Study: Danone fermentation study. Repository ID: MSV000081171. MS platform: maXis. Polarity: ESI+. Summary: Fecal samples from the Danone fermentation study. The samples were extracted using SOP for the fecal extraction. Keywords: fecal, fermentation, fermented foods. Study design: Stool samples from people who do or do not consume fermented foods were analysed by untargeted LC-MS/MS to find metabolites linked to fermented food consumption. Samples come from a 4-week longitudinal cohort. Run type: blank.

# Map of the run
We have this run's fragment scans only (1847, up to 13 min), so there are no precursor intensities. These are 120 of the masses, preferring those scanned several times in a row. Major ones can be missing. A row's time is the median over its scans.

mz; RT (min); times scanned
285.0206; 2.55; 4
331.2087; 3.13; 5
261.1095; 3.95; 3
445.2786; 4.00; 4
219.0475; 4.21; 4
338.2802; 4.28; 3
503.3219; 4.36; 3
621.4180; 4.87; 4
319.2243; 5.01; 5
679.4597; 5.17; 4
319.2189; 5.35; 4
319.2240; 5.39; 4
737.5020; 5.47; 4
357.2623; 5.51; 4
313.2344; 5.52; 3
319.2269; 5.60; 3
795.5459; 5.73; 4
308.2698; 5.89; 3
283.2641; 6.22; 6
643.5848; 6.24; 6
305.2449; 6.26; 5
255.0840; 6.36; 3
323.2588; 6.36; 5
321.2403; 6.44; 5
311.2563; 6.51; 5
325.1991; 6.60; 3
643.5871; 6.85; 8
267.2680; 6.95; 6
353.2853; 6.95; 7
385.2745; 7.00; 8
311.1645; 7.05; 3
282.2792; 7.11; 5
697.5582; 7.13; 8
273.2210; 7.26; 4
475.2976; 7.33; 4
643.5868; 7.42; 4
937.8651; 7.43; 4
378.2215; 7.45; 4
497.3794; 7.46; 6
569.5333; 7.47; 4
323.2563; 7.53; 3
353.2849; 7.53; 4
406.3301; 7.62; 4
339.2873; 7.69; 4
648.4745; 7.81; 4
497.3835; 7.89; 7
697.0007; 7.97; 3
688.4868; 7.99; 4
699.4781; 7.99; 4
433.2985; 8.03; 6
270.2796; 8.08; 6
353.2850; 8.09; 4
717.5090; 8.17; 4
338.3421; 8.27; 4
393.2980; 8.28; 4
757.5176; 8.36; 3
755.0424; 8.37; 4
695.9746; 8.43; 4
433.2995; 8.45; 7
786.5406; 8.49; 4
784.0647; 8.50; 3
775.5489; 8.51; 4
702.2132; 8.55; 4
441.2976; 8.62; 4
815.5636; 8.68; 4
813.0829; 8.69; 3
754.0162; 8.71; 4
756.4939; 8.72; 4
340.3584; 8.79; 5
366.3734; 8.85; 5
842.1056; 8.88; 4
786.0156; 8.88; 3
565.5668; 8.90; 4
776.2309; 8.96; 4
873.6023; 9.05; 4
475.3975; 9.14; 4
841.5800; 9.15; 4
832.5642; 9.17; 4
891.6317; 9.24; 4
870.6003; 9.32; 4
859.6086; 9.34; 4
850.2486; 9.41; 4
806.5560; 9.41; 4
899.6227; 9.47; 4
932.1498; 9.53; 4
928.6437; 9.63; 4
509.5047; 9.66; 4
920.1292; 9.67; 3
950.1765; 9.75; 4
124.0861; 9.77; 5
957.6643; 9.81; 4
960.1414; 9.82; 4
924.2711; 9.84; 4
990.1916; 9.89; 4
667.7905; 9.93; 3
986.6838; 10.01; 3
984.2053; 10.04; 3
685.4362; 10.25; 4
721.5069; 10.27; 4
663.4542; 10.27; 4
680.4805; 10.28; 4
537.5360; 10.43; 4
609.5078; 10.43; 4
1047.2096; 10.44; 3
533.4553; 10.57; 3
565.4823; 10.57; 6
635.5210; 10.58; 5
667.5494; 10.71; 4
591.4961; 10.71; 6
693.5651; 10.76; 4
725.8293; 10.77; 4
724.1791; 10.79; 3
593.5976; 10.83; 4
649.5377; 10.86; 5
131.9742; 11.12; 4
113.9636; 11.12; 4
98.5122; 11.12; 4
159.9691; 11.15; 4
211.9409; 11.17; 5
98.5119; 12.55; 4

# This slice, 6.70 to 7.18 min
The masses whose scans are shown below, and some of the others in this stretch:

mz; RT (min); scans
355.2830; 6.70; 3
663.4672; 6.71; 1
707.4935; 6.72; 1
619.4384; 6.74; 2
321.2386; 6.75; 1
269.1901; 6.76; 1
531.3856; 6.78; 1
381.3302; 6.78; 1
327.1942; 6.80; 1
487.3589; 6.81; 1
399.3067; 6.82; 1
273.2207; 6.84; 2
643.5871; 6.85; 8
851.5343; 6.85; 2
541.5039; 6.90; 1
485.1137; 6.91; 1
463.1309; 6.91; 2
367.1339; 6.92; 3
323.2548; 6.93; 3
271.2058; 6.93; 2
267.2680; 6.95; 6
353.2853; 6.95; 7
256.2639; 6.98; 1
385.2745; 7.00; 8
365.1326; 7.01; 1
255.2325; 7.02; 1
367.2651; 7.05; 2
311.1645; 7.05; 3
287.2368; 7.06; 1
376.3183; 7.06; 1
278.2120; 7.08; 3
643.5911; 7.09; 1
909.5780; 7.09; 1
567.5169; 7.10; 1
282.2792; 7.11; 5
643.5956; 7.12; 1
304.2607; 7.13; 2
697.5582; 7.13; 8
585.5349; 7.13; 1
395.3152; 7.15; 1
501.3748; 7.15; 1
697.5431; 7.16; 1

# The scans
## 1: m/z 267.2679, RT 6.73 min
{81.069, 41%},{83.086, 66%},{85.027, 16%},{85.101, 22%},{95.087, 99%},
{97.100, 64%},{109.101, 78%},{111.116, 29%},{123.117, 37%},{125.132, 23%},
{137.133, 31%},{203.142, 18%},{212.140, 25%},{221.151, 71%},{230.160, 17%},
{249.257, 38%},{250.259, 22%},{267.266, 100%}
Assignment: The ion is C18H35O+.

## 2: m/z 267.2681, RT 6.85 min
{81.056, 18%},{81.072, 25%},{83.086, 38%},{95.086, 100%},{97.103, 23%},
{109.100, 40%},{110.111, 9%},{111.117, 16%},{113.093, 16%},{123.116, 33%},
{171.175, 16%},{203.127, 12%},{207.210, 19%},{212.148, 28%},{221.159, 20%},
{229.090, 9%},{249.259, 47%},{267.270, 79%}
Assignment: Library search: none. Tentative formulas, best first: C18H35O+ 0.92. Under C18H35O+: assigned product ions: 207.210 C15H27+, 123.116 C9H15+, 111.117 C8H15+, 109.100 C8H13+, 95.086 C7H11+, 83.086 C6H11+.

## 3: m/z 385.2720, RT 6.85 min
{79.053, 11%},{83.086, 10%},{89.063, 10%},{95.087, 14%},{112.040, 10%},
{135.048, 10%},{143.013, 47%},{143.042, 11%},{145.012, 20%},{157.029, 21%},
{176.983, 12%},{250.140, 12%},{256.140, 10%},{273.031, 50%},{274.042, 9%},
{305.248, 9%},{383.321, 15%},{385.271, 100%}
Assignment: Ion formula probably C23H38NaO3+. Another ion of the same compound would help confirm this.

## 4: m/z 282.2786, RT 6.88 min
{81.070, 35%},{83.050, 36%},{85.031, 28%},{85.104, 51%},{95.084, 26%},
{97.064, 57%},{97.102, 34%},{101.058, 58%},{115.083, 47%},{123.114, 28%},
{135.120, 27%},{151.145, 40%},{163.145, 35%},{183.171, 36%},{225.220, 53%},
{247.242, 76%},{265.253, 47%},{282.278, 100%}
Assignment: The ion is C18H36NO+.

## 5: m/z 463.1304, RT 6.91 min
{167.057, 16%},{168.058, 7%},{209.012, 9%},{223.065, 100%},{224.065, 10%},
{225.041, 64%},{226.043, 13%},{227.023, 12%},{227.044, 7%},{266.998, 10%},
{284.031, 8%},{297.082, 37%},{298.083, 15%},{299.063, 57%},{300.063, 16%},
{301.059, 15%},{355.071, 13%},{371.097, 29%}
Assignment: Likely siloxane background ion.

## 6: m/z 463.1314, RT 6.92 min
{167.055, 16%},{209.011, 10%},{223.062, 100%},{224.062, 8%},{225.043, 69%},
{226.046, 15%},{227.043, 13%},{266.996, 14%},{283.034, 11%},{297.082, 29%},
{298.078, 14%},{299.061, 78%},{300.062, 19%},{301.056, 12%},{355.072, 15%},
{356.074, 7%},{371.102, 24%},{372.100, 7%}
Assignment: Likely siloxane background ion.

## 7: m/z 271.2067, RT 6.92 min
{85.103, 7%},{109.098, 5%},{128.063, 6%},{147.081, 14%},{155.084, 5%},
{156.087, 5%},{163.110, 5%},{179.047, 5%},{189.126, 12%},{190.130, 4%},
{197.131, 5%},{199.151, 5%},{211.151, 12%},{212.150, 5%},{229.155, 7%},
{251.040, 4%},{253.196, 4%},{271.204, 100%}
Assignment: Ion formula probably C19H27O+. This scan alone may not settle the call.

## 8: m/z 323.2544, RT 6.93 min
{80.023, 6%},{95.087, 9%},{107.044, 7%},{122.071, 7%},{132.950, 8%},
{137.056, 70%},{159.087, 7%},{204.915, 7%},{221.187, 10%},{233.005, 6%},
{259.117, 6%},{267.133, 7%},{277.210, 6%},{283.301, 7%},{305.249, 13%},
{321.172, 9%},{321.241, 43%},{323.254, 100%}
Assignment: Ion formula probably C18H36NaO3+. Another ion of the same compound would help confirm this.

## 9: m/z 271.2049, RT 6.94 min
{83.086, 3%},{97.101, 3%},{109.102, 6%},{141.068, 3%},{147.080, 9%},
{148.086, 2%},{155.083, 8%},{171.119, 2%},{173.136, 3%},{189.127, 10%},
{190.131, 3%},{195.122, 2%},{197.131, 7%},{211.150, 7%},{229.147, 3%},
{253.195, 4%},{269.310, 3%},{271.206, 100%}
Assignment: Ion formula probably C19H27O+.

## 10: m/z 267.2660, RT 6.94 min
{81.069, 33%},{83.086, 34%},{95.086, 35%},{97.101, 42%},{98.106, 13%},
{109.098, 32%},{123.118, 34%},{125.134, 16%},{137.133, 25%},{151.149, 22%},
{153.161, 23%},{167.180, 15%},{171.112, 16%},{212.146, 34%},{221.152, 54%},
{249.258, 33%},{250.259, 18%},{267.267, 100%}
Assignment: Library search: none. No formula scored well. Low-mass fragments fit 97.101 C7H13+, 81.069 C6H9+.

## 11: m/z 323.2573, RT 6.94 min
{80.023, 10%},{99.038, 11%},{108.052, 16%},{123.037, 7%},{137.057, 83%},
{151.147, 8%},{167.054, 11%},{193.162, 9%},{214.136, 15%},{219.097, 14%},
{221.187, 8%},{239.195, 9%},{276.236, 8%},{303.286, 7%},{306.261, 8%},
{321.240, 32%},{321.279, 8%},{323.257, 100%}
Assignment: Ion formula probably C20H35O3+. This scan alone may not settle the call. Some main peaks are unassigned, so the spectrum may be mixed.

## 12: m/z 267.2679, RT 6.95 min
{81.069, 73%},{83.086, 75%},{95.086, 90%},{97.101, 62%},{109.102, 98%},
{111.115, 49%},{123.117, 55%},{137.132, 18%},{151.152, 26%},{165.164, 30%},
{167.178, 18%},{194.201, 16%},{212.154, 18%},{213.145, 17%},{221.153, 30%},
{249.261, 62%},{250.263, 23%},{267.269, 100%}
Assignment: The ion is C18H35O+. This scan alone may not settle the call.
Peaks: 81.069 C6H9+; 83.086 C6H11+; 95.086 C7H11+; 97.101 C7H13+; 123.117 C9H15+; 137.132 C10H17+; 165.164 C12H21+; 267.269 C18H35O+ (precursor)

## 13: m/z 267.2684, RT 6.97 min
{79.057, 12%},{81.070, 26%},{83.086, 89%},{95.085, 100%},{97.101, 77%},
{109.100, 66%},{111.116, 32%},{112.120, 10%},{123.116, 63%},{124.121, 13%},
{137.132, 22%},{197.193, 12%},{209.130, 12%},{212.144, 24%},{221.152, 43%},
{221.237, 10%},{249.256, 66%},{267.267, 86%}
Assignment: The ion is C18H35O+.
Peaks: 81.070 C6H9+; 83.086 C6H11+; 95.085 C7H11+; 97.101 C7H13+; 109.100 C8H13+; 111.116 C8H15+; 123.116 C9H15+; 137.132 C10H17+; 249.256 C18H33+ (loss of H2O); 267.267 C18H35O+ (precursor)

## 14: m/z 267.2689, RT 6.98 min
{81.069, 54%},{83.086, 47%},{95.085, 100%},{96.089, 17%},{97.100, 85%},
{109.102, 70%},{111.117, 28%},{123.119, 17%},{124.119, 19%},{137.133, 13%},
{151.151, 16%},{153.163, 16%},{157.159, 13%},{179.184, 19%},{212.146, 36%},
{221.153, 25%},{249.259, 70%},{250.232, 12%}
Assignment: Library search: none. No formula scored well. Precursor loses H2O to 249.259. Low-mass fragments fit 157.159 C10H21O+, 153.163 C11H21+, 111.117 C8H15+, 109.102 C8H13+, 97.100 C7H13+, 95.085 C7H11+, 83.086 C6H11+, 81.069 C6H9+.

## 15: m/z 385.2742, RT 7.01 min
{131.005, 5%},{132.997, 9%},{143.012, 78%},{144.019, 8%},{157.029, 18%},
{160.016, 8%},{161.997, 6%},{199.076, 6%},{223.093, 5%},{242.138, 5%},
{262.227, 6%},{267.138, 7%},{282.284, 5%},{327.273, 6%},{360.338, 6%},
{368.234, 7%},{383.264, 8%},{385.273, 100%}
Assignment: Ion formula probably C25H37O3+.
Peaks: 199.076 C13H11O2+; 385.273 C25H37O3+ (precursor)

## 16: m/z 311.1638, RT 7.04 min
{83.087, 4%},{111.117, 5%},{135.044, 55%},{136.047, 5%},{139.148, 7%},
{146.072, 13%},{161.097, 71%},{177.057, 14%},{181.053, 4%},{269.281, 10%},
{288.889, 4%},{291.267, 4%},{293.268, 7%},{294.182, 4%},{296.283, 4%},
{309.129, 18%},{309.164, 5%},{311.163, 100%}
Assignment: The ion is C20H23O3+.

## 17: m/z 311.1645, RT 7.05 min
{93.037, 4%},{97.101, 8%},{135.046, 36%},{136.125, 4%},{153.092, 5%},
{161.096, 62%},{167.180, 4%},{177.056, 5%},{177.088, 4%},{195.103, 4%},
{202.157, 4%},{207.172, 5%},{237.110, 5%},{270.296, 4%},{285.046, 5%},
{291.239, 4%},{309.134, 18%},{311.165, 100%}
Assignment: [M+H]+ of C20H22O3; best candidate, uncertain: Avobenzone, COc1ccc(C(=O)CC(=O)c2ccc(C(C)(C)C)cc2)cc1. Class: Linear 1,3-diarylpropanoids.
Possible structures for C20H22O3 [M+H]+ (probability): 0.61 Avobenzone, COc1ccc(C(=O)CC(=O)c2ccc(C(C)(C)C)cc2)cc1; 0.39 something else
Peaks: 97.101 C7H13+; 161.096 C11H13O+; 311.165 C20H23O3+ (precursor)

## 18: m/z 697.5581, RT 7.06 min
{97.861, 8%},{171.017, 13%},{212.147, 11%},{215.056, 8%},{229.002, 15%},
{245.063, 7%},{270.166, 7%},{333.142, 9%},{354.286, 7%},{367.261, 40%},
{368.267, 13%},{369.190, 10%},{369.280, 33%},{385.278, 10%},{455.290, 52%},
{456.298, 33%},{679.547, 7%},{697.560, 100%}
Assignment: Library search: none. No formula scored well. Precursor loses H2O to 679.547.

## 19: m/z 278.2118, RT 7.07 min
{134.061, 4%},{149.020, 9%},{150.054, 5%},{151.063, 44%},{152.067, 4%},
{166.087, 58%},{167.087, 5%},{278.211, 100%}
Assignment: [M+H]+ of C17H27NO2, probably 2-Ethylhexyl 4-(dimethylamino)benzoate, CCCCC(CC)COC(=O)c1ccc(N(C)C)cc1. Class: Benzene and substituted derivatives.
Possible structures for C17H27NO2 [M+H]+ (probability): 0.80 2-Ethylhexyl 4-(dimethylamino)benzoate, CCCCC(CC)COC(=O)c1ccc(N(C)C)cc1; 0.08 octyl 4-(dimethylamino)benzoate, CCCCCCCCOC(=O)c1ccc(N(C)C)cc1; 0.12 something else
Peaks: 150.054 C8H8NO2+; 151.063 C8H9NO2+•; 166.087 C9H12NO2+ (*OC(=O)c1ccc(N(C)C)cc1); 278.211 C17H28NO2+ (precursor)

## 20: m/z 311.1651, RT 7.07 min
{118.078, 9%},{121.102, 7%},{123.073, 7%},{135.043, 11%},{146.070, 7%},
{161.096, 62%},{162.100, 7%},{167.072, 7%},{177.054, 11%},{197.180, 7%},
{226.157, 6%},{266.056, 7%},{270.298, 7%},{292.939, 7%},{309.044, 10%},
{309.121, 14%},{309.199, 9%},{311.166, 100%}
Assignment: [M+H]+ of C20H22O3; best candidate, uncertain: Avobenzone, COc1ccc(C(=O)CC(=O)c2ccc(C(C)(C)C)cc2)cc1.

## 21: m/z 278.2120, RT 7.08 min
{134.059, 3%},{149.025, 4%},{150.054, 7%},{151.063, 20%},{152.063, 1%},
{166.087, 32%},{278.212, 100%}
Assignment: C17H27NO2, seen as [M+H]+; assigned to 2-Ethylhexyl 4-(dimethylamino)benzoate, CCCCC(CC)COC(=O)c1ccc(N(C)C)cc1. Class: Benzene and substituted derivatives.
Possible structures for C17H27NO2 [M+H]+ (probability): 0.93 2-Ethylhexyl 4-(dimethylamino)benzoate, CCCCC(CC)COC(=O)c1ccc(N(C)C)cc1; 0.07 something else
Peaks: 134.059 C8H8NO+; 150.054 C8H8NO2+; 151.063 C8H9NO2+•; 166.087 C9H12NO2+ (*OC(=O)c1ccc(N(C)C)cc1); 278.212 C17H28NO2+ (precursor)

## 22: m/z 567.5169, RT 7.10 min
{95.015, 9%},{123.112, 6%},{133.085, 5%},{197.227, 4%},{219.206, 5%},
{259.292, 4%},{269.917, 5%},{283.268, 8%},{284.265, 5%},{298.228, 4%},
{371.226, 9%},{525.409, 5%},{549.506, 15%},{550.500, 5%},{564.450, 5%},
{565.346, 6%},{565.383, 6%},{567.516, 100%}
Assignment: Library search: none. No formula scored well. Precursor loses H2O to 549.506.

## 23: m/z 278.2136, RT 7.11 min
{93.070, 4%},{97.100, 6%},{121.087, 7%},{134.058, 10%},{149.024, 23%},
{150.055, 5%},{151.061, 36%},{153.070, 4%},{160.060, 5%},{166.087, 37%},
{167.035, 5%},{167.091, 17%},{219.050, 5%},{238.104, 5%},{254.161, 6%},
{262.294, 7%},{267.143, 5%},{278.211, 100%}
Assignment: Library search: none. No formula scored well. Low-mass fragments fit 93.070 C7H9+.

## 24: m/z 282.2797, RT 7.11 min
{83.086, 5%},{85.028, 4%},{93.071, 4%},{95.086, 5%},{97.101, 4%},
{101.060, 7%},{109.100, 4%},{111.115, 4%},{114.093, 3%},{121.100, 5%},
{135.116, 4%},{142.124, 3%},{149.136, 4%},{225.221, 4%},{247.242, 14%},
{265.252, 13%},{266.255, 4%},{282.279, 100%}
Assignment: Probably FA 18:1 amide, C18H35NO, as [M+H]+.
Peaks: 83.086 C6H11+; 93.071 C7H9+; 95.086 C7H11+; 97.101 C7H13+; 121.100 C9H13+; 225.221 C15H29O+ (loss of C3H7N); 247.242 C18H31+ (loss of H2O + NH3); 265.252 C18H33O+ (loss of NH3); 282.279 C18H36NO+ (precursor)

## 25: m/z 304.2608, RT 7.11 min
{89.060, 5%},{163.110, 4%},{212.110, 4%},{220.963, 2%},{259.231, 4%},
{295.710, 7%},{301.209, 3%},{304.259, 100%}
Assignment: Appears at about the same time as scan 24, and together they fit one molecule, C18H35NO, as [M+H]+ there and [M+Na]+ here. The ion is then C18H35NNaO+.

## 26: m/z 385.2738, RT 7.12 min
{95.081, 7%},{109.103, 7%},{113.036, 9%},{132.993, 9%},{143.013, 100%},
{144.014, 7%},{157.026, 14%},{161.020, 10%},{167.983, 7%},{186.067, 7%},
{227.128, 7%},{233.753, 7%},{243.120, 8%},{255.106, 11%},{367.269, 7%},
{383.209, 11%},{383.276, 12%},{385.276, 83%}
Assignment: Ion formula probably C25H37O3+.

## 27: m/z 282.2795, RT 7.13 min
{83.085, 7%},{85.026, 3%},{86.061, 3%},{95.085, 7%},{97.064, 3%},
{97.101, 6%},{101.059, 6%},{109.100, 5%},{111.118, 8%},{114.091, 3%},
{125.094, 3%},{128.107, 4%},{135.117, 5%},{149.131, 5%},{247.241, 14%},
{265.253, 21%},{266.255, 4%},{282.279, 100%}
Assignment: A weak lead: FA 18:1 amide, C18H35NO, [M+H]+.
Peaks: 83.085 C6H11+; 86.061 C4H8NO+; 95.085 C7H11+; 97.064 C6H9O+; 97.101 C7H13+; 114.091 C6H12NO+; 128.107 C7H14NO+; 135.117 C10H15+; 247.241 C18H31+ (loss of H2O + NH3); 265.253 C18H33O+ (loss of NH3); 282.279 C18H36NO+ (precursor)

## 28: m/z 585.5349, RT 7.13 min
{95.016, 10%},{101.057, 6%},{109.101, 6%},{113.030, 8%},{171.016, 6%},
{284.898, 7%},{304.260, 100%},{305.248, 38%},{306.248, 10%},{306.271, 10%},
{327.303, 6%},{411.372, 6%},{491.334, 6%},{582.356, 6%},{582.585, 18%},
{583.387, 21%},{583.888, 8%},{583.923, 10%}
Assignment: Appears at about the same time as scan 24, and together they fit one molecule, C18H35NO, as [M+H]+ there and [2M+Na]+ here. The ion is then C36H70N2NaO2+.
Peaks: 109.101 C8H13+; 304.260 C18H35NNaO+; 305.248 C20H33O2+; 411.372 C26H48N2Na+

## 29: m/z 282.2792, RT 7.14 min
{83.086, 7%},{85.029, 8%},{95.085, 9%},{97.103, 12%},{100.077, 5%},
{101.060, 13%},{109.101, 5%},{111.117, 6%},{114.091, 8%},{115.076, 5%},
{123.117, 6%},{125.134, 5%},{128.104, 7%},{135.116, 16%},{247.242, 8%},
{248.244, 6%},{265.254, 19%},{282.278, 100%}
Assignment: The ion is C18H36NO+.

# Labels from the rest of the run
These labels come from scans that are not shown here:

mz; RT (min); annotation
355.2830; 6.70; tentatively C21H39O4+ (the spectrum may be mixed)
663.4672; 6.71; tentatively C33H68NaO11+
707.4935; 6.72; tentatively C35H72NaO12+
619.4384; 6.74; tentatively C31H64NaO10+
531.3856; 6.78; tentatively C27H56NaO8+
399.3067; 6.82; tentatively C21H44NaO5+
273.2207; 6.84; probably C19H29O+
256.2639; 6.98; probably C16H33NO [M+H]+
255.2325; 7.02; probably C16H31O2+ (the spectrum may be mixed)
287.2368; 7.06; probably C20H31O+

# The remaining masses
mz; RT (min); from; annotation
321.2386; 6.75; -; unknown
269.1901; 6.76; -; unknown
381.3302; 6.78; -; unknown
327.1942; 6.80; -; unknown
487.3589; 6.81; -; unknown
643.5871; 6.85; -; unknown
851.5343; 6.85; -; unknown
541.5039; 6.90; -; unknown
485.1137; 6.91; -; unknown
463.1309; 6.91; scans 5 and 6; probably a siloxane background ion
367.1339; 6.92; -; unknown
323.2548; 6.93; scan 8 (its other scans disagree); tentatively C18H36NaO3+
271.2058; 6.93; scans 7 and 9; tentatively C19H27O+
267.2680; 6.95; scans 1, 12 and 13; probably C18H35O+
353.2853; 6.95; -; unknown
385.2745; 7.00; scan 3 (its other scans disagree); tentatively C23H38NaO3+
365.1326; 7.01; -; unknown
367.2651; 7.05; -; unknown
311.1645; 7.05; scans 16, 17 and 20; tentatively Avobenzone, C20H22O3 [M+H]+
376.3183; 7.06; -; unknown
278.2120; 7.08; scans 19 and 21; likely 2-Ethylhexyl 4-(dimethylamino)benzoate, C17H27NO2 [M+H]+
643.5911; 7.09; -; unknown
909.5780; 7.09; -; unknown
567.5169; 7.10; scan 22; unknown
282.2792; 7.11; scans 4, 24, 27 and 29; likely FA 18:1 amide, C18H35NO [M+H]+, usually a lab contaminant
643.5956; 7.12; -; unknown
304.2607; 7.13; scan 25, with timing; probably [M+Na]+ of the molecule that gives 282.2792 (likely FA 18:1 amide), usually a lab contaminant
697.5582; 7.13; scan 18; unknown
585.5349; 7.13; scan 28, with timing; probably [2M+Na]+ of the molecule that gives 282.2792 (likely FA 18:1 amide), usually a lab contaminant
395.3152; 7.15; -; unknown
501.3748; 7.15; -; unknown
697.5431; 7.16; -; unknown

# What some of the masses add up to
- At 7.11 min, 3 masses probably come from one molecule, likely FA 18:1 amide (C18H35NO), usually a lab contaminant: 282.2792 [M+H]+, 304.2607 [M+Na]+ and 585.5349 [2M+Na]+.